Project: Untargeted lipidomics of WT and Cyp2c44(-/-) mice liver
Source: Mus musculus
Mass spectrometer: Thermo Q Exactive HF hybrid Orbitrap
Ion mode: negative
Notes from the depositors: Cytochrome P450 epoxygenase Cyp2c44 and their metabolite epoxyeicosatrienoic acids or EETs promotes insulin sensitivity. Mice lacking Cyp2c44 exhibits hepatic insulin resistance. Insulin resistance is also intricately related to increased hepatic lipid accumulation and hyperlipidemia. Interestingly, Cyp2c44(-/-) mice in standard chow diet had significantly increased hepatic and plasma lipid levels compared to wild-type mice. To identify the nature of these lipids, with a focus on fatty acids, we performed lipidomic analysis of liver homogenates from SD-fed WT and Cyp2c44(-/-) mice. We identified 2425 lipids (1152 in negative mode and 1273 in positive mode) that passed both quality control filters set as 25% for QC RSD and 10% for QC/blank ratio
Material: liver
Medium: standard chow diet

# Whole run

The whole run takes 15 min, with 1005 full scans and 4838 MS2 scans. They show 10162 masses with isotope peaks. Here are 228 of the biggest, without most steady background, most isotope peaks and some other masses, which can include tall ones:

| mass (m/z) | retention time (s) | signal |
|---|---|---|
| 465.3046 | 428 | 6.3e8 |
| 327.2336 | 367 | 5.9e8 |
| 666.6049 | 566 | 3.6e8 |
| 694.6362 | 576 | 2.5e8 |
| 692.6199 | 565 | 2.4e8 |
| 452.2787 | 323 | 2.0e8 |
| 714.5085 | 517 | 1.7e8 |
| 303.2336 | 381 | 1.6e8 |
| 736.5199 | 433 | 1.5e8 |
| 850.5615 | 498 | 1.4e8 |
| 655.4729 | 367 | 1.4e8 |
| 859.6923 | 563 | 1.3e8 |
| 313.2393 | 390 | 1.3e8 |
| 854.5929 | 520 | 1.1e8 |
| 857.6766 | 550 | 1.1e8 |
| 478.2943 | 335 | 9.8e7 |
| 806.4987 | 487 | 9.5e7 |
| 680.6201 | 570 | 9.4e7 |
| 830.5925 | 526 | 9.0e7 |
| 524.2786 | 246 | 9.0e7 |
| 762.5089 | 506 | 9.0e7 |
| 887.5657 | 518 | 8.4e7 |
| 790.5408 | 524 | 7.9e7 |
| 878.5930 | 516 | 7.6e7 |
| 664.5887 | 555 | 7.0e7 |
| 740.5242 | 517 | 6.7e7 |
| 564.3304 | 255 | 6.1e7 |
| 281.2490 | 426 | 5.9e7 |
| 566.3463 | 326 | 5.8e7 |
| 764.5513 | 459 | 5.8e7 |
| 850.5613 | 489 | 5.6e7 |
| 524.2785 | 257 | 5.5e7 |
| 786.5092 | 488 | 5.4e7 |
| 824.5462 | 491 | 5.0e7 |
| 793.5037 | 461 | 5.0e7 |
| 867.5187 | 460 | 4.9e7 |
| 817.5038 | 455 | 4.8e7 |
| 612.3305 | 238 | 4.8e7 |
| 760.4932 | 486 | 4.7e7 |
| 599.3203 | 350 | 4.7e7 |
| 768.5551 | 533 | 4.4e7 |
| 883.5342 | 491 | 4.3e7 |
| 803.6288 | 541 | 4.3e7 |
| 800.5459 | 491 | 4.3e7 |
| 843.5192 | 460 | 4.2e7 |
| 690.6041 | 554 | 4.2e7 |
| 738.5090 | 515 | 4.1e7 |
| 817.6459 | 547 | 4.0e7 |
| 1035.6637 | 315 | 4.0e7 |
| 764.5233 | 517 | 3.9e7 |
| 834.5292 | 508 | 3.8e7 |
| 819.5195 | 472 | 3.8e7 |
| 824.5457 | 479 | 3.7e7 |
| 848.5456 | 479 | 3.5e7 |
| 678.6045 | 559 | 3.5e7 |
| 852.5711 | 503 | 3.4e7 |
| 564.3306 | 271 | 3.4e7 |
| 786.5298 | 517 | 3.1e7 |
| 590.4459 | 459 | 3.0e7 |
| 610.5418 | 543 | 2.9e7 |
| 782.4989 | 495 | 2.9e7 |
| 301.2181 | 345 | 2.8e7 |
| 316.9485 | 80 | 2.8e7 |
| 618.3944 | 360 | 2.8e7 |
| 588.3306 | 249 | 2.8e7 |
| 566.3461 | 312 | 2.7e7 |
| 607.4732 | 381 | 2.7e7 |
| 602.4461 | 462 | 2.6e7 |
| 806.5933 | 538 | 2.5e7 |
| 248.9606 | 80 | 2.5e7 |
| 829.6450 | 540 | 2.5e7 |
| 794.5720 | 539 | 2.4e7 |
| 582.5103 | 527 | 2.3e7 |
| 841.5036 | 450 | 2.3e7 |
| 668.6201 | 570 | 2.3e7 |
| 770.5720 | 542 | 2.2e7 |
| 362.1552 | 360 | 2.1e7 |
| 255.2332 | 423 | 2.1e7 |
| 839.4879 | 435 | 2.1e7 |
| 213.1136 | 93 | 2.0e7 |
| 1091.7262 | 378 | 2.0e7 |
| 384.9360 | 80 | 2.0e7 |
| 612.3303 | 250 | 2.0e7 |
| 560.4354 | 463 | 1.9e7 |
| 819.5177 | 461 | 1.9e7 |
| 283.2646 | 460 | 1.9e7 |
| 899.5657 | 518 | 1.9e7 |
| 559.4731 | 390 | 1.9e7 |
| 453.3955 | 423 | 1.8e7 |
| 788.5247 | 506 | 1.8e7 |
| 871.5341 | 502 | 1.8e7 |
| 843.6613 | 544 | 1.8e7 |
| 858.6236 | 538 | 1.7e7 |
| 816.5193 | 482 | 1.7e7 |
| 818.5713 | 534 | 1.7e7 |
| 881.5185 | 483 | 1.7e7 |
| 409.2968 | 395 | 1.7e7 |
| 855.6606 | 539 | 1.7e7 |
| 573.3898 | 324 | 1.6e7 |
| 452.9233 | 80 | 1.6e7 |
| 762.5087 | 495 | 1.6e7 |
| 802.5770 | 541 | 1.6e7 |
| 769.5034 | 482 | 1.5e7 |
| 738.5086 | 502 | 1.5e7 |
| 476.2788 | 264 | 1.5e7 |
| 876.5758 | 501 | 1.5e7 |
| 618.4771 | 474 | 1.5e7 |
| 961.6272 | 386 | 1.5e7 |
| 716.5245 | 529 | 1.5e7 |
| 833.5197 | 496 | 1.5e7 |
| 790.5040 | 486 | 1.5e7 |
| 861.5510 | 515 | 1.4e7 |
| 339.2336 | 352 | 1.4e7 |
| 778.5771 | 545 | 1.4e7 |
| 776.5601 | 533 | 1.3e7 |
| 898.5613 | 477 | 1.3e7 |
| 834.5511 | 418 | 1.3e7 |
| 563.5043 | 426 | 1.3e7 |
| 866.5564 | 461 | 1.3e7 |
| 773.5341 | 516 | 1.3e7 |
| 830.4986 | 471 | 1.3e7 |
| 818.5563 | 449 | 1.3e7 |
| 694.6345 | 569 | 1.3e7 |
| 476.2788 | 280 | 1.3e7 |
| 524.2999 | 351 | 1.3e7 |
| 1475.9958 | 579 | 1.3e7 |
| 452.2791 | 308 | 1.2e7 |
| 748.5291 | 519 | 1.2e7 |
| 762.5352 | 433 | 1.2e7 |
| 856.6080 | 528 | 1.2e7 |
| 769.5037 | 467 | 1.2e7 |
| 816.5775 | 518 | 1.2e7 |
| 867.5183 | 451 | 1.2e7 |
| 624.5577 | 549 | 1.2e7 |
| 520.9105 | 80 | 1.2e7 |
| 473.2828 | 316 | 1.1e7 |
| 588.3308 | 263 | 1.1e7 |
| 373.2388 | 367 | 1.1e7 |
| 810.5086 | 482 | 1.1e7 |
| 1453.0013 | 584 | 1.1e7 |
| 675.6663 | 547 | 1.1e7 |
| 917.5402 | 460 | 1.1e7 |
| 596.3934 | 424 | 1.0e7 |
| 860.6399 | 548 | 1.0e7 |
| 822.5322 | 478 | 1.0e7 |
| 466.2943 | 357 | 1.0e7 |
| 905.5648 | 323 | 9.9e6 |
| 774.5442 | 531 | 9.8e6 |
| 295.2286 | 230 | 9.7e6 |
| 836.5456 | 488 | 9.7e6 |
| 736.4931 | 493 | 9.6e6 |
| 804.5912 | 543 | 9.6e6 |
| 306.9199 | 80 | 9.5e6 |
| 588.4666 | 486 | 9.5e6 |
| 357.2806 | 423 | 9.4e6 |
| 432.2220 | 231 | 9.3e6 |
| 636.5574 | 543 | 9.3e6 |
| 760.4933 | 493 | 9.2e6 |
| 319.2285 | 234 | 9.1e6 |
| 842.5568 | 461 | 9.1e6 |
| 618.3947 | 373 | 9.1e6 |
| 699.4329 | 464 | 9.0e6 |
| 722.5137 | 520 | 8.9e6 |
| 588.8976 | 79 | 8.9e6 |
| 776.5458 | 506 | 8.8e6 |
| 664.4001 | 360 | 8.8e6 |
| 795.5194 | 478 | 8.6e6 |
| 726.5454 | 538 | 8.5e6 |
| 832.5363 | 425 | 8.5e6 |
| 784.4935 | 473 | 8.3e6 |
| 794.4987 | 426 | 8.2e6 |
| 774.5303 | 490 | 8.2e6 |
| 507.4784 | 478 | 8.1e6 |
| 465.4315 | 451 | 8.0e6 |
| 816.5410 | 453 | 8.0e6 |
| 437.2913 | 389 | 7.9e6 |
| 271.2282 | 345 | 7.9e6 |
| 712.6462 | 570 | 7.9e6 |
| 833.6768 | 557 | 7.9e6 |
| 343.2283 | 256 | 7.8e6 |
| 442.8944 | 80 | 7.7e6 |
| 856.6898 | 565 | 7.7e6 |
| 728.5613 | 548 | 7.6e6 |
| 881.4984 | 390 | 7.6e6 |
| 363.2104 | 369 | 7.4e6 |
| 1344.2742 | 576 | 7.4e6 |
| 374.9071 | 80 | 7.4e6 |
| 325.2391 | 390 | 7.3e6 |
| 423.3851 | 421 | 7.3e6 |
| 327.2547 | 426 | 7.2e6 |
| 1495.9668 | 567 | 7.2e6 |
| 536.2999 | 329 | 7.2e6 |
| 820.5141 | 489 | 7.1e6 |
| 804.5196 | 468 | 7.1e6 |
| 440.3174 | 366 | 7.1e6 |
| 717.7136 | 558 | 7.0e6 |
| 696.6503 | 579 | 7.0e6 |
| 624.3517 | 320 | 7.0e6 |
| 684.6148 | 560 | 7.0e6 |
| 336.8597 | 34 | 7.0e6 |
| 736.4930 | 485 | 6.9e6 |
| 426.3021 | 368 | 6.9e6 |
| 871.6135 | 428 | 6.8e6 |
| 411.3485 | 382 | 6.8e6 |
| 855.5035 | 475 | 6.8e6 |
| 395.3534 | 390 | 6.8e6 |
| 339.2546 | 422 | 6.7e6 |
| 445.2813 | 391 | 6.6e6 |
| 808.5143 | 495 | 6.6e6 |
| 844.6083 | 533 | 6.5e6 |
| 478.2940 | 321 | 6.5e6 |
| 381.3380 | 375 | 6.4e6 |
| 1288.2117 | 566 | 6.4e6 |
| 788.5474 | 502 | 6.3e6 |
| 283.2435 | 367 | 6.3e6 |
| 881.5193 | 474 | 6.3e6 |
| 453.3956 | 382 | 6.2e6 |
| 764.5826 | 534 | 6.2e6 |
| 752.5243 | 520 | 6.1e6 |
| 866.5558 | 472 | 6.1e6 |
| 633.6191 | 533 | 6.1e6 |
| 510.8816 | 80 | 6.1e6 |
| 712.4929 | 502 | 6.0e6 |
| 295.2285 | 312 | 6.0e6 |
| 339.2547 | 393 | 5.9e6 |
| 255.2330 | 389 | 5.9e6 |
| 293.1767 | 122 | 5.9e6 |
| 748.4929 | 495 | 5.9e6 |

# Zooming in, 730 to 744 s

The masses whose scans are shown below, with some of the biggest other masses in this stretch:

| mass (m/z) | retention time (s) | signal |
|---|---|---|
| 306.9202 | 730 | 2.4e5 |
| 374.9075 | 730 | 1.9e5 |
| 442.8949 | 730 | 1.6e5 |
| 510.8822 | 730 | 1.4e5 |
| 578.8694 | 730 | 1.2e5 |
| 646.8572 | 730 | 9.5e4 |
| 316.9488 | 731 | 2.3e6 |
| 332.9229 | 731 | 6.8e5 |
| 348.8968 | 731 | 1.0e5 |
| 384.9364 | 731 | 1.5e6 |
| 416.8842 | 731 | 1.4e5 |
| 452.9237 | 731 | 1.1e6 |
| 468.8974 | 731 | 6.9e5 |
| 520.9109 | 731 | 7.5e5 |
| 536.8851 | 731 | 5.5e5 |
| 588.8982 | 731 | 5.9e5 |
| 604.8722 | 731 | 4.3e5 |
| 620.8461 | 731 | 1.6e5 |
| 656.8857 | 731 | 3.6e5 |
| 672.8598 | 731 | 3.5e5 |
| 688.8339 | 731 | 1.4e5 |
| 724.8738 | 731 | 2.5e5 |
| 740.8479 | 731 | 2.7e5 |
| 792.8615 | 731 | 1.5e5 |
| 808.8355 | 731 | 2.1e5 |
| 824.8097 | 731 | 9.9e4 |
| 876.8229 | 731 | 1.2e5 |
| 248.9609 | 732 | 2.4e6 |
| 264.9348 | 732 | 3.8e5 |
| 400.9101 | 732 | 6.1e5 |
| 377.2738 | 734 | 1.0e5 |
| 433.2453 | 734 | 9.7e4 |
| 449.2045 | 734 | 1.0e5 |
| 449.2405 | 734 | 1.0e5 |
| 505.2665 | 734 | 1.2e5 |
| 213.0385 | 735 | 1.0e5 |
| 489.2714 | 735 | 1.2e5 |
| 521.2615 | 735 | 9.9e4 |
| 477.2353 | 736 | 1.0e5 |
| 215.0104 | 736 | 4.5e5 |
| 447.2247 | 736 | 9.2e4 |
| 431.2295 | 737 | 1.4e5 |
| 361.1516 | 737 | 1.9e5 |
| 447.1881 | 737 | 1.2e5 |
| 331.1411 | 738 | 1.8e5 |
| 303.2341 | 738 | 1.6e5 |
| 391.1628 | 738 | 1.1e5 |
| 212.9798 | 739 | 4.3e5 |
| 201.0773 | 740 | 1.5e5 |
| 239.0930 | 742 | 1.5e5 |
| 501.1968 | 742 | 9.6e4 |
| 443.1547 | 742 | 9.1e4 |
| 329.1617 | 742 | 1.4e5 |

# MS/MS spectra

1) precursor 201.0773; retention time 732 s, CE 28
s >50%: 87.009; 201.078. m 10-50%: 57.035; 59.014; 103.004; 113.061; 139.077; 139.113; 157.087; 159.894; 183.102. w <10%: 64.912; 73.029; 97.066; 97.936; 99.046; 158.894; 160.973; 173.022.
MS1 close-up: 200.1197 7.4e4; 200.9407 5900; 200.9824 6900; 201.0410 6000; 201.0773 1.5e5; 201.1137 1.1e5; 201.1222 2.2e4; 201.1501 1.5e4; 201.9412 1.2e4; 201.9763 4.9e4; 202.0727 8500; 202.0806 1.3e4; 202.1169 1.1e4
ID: Ion C9H13O5-, likely [M-H]- of C9H14O5; structure open. Estimated probability 0.71. The spectrum may be mixed.
Assigned peaks: 201.078 C9H13O5- (precursor) | 157.087 C8H13O3- | 139.077 C8H11O2- | 113.061 C6H9O2- | 103.004 C3H3O4- | 99.046 C5H7O2- | 97.066 C6H9O- | 87.009 C3H3O3- | 73.029 C3H5O2- | 59.014 C2H3O2- | 57.035 C3H5O-

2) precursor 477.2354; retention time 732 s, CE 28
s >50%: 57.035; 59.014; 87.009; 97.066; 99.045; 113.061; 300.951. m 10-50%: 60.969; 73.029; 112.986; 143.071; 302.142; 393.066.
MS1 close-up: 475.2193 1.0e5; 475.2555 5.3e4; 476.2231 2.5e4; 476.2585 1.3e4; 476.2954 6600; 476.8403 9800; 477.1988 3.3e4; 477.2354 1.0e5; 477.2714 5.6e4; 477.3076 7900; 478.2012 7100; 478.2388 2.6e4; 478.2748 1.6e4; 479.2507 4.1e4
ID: Tentative composition C22H37O11-. Estimated probability 0.57. The spectrum may be mixed.
Assigned peaks: 143.071 C7H11O3- | 113.061 C6H9O2- | 99.045 C5H7O2- | 97.066 C6H9O- | 87.009 C3H3O3- | 59.014 C2H3O2- | 57.035 C3H5O-

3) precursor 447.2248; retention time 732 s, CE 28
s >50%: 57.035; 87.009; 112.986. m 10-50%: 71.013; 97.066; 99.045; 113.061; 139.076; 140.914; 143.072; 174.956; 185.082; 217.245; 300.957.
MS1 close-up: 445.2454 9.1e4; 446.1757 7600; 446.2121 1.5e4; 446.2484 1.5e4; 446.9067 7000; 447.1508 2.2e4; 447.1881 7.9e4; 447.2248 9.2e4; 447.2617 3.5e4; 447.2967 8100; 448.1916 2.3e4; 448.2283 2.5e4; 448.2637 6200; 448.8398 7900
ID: By mass alone: 143.072 C7H11O3-, 113.061 C6H9O2-, 99.045 C5H7O2-, 97.066 C6H9O-, 87.009 C3H3O3-, 57.035 C3H5O-. The spectrum may be mixed.

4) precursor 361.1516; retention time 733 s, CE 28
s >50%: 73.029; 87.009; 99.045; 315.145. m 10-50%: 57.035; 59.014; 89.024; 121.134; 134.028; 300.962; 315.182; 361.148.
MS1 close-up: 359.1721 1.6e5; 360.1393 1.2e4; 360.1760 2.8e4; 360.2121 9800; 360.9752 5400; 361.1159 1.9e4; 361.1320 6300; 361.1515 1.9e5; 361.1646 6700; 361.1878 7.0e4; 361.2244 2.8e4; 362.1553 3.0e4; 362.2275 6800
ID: Tentative composition C16H25O9-. Estimated probability 0.58.
Assigned peaks: 361.148 C16H25O9- (precursor) | 315.145 C15H23O7- | 99.045 C5H7O2- | 89.024 C3H5O3- | 87.009 C3H3O3- | 73.029 C3H5O2- | 59.014 C2H3O2- | 57.035 C3H5O-

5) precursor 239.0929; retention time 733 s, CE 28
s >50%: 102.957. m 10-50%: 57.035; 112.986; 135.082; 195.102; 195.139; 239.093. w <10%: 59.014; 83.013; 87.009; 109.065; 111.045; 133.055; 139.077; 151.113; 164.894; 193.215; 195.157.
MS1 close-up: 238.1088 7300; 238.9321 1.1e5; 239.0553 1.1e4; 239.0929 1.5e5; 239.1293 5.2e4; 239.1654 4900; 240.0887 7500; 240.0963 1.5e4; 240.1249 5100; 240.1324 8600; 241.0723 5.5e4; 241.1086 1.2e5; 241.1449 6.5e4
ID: Tentative composition C12H15O5-. Much of the strong signal is not assigned to this ion. The spectrum may be mixed.

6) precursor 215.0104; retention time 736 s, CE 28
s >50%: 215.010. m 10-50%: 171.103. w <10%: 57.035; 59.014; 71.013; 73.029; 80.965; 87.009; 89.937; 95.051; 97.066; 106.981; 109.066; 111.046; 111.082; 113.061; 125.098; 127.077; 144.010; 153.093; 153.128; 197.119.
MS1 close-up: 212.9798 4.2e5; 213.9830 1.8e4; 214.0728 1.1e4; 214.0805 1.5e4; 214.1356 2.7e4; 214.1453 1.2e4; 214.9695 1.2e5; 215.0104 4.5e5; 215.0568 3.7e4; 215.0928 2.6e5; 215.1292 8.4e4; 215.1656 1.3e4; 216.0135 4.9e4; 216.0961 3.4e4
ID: By mass alone: 111.046 C6H7O2-, 95.051 C6H7O-, 87.009 C3H3O3-, 59.014 C2H3O2-, 57.035 C3H5O-. The spectrum may be mixed.

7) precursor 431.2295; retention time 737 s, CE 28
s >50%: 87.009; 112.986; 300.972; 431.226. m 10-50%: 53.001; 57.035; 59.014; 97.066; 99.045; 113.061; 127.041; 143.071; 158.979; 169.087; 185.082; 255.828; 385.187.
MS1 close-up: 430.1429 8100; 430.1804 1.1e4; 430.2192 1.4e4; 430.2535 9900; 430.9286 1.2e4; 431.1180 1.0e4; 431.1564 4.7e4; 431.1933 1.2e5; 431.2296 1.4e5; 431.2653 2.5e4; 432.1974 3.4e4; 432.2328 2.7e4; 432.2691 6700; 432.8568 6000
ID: Losses from the precursor: C2H6O to 385.187. By mass alone: 113.061 C6H9O2-, 99.045 C5H7O2-, 97.066 C6H9O-, 87.009 C3H3O3-, 59.014 C2H3O2-, 57.035 C3H5O-. The spectrum may be mixed.

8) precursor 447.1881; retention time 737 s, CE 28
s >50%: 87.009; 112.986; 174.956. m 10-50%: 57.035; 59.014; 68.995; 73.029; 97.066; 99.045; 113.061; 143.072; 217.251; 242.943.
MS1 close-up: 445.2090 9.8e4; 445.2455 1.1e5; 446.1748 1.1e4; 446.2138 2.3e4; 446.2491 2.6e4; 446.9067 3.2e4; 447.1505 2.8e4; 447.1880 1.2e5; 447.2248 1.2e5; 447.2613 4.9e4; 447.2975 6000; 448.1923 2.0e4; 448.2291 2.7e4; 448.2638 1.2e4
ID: By mass alone: 143.072 C7H11O3-, 113.061 C6H9O2-, 99.045 C5H7O2-, 97.066 C6H9O-, 87.009 C3H3O3-, 59.014 C2H3O2-, 57.035 C3H5O-. The spectrum may be mixed.

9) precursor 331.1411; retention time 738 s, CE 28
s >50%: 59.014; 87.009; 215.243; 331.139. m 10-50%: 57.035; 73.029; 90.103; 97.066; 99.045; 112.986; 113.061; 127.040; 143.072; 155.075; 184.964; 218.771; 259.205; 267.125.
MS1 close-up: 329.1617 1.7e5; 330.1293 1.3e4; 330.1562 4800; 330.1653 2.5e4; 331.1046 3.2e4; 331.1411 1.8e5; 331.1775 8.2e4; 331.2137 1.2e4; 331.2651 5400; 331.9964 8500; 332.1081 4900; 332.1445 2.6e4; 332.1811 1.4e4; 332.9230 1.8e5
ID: Composition C15H23O8-; not identified further. A better scan would help confirm this. Estimated probability 0.95.
Assigned peaks: 331.139 C15H23O8- (precursor) | 267.125 C14H19O5- | 143.072 C7H11O3- | 127.040 C6H7O3- | 113.061 C6H9O2- | 99.045 C5H7O2- | 97.066 C6H9O- | 87.009 C3H3O3- | 73.029 C3H5O2- | 59.014 C2H3O2- | 57.035 C3H5O-

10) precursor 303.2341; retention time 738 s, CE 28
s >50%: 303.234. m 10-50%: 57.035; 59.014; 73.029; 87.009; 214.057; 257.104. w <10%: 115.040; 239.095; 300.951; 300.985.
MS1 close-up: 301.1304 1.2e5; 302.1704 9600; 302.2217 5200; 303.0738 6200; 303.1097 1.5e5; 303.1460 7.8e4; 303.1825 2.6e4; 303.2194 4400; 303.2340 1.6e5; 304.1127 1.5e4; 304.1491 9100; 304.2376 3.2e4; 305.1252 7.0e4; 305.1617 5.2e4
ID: Composition C20H31O2-; not identified further. A better scan would help confirm this. The spectrum may be mixed.

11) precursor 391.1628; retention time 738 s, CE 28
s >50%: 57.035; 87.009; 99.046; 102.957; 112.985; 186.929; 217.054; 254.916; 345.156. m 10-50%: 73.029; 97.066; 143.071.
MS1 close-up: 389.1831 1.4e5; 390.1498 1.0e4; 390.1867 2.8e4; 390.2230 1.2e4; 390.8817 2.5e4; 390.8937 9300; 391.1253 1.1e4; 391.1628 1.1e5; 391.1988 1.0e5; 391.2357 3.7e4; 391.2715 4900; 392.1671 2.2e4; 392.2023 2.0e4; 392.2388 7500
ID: Tentative composition C17H27O10-. This ion alone may not settle the call. The spectrum may be mixed.

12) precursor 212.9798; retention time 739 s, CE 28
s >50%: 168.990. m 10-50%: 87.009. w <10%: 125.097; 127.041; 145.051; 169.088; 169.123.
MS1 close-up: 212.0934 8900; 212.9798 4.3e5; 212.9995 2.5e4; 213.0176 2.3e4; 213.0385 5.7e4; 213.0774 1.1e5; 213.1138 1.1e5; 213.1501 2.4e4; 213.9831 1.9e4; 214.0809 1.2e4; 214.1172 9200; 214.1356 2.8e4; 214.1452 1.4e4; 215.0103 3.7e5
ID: Tentatively PFBA, O=C(O)C(F)(F)C(F)(F)C(F)(F)F (C4HF7O2, [M-H]-). Estimated probability 0.57. Likely class: Alkyl halides.
Possible structures for C4HF7O2 [M-H]- (probability): PFBA, O=C(O)C(F)(F)C(F)(F)C(F)(F)F (0.57) | none of these (0.43)
Assigned peaks: 168.990 C3F7-

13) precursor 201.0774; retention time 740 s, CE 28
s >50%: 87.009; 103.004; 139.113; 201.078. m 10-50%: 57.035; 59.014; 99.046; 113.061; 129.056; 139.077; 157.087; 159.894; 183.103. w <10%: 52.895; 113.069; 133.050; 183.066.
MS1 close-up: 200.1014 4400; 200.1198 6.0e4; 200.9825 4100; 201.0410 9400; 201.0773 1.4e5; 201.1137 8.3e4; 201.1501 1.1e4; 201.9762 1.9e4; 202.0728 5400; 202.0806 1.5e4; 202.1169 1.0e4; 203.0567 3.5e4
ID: Ion C9H13O5-, likely [M-H]- of C9H14O5; structure open. Estimated probability 0.72.
Assigned peaks: 201.078 C9H13O5- (precursor) | 183.066 C9H11O4- | 157.087 C8H13O3- | 139.077 C8H11O2- | 133.050 C5H9O4- | 129.056 C6H9O3- | 113.061 C6H9O2- | 103.004 C3H3O4- | 99.046 C5H7O2- | 87.009 C3H3O3- | 59.014 C2H3O2- | 57.035 C3H5O-

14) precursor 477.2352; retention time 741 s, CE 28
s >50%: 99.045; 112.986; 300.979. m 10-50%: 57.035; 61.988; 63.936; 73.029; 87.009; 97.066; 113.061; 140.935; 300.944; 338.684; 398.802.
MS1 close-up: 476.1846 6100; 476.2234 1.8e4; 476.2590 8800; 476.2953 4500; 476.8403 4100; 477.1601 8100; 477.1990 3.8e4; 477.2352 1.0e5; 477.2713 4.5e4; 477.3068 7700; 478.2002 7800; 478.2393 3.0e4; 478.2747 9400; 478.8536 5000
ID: Tentative composition C22H37O11-. This ion alone may not settle the call. Much of the strong signal is not assigned to this ion.

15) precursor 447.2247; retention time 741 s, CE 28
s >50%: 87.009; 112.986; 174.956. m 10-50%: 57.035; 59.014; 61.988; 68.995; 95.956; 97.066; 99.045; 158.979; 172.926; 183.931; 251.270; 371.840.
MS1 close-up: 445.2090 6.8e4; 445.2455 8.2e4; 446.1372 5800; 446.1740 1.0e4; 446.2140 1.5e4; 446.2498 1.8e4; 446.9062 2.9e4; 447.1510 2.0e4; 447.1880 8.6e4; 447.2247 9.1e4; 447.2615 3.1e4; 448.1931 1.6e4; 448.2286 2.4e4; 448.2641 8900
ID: Tentative composition C21H35O10-. This ion alone may not settle the call. Much of the strong signal is not assigned to this ion. The spectrum may be mixed.

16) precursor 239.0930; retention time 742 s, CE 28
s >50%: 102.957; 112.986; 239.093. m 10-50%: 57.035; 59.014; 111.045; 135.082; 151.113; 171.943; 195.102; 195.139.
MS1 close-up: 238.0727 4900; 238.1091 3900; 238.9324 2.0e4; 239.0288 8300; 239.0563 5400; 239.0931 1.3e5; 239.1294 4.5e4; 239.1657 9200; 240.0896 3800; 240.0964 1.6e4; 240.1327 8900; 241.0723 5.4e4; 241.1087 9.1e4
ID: Tentative composition C12H15O5-. Estimated probability 0.52.
Possible structures for C12H16O5 [M-H]- (probability): CMPF, CCCc1oc(CCC(=O)O)c(C(=O)O)c1C (0.23) | none of these (0.77)
Assigned peaks: 239.093 C12H15O5- (precursor) | 195.102 C11H15O3- | 151.113 C10H15O- | 135.082 C9H11O- | 111.045 C6H7O2- | 59.014 C2H3O2- | 57.035 C3H5O-

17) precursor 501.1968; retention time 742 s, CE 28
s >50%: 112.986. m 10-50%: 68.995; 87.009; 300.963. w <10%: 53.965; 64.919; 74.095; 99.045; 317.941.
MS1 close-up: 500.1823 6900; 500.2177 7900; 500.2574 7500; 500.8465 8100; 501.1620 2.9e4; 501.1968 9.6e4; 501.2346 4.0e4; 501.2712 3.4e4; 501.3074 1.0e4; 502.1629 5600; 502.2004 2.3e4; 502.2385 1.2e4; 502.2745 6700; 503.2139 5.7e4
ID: Tentative composition C21H32F3O10-. This ion alone may not settle the call. Estimated probability 0.70. The spectrum may be mixed.
Assigned peaks: 112.986 C2F3O2- | 99.045 C5H7O2- | 87.009 C3H3O3- | 68.995 CF3-

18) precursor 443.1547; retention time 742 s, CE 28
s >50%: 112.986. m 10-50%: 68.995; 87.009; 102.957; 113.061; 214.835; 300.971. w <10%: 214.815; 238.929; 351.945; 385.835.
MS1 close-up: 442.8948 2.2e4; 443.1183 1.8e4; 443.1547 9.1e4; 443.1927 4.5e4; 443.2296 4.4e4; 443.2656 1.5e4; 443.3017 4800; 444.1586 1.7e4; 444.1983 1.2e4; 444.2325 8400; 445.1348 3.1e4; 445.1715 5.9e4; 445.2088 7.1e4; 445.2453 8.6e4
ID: Tentative composition C18H26F3O9-. This ion alone may not settle the call. Estimated probability 0.88. The spectrum may be mixed.
Assigned peaks: 113.061 C6H9O2- | 112.986 C2F3O2- | 87.009 C3H3O3- | 68.995 CF3-

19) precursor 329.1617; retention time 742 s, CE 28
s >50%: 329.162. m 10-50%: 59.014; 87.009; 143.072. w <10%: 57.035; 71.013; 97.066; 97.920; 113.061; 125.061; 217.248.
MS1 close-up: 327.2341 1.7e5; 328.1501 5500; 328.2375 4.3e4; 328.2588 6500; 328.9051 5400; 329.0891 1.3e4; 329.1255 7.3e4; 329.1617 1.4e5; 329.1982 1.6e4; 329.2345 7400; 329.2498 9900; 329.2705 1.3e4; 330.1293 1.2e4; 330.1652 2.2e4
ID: Composition C16H25O7-; not identified further. Estimated probability 0.90.
Assigned peaks: 329.162 C16H25O7- (precursor) | 143.072 C7H11O3- | 125.061 C7H9O2- | 113.061 C6H9O2- | 97.066 C6H9O- | 87.009 C3H3O3- | 71.013 C3H3O2- | 59.014 C2H3O2- | 57.035 C3H5O-

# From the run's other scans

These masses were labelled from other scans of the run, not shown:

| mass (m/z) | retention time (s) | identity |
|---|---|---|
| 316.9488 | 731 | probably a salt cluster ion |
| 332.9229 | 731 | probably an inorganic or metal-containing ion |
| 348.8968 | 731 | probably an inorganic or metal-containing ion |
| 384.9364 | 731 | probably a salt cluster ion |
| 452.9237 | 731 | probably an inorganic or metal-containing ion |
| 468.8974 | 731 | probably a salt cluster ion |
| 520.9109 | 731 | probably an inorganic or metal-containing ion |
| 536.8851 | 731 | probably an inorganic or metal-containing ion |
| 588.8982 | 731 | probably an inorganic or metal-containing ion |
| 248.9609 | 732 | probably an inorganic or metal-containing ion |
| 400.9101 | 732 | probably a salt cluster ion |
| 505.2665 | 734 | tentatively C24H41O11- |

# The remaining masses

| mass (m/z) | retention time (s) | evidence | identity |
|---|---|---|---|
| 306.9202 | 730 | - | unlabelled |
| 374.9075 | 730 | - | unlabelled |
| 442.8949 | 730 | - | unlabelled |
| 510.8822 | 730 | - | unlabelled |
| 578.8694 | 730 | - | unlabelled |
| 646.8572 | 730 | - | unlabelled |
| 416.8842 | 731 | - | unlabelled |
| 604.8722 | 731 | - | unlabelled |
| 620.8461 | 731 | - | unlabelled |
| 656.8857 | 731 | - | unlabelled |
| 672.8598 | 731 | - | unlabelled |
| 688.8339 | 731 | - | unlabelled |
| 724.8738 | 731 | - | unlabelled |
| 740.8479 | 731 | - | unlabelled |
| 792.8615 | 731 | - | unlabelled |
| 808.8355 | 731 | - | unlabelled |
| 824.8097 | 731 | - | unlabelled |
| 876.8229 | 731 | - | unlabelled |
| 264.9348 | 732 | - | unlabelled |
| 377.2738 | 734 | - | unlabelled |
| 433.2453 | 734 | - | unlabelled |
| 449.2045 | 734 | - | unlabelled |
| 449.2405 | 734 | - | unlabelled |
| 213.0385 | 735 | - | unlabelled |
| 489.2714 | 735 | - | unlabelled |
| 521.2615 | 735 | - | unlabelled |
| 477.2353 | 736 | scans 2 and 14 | tentatively C22H37O11- (the spectrum may be mixed) |
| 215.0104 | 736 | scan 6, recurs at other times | unlabelled (perhaps background, or a peak's tail) |
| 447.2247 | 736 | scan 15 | tentatively C21H35O10- (the spectrum may be mixed) |
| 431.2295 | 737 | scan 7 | unlabelled |
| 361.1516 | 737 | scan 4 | tentatively C16H25O9- |
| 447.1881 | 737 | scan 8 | unlabelled |
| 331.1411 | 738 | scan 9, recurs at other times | probably C15H23O8- (perhaps background, or a peak's tail) |
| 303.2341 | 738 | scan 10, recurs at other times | probably C20H31O2- (the spectrum may be mixed) (perhaps background, or a peak's tail) |
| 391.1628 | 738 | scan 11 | tentatively C17H27O10- (the spectrum may be mixed) |
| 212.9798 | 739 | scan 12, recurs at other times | tentatively PFBA, C4HF7O2 [M-H]-, usually a lab contaminant (perhaps background, or a peak's tail) |
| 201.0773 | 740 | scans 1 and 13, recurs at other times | probably C9H14O5 [M-H]- (the spectrum may be mixed) (perhaps background, or a peak's tail) |
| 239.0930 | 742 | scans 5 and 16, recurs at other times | tentatively C12H15O5- (the spectrum may be mixed) (perhaps background, or a peak's tail) |
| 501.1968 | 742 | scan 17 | tentatively C21H32F3O10- (the spectrum may be mixed) |
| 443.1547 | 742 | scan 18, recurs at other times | tentatively C18H26F3O9- (the spectrum may be mixed) (perhaps background, or a peak's tail) |
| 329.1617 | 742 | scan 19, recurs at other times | C16H25O7- (perhaps background, or a peak's tail) |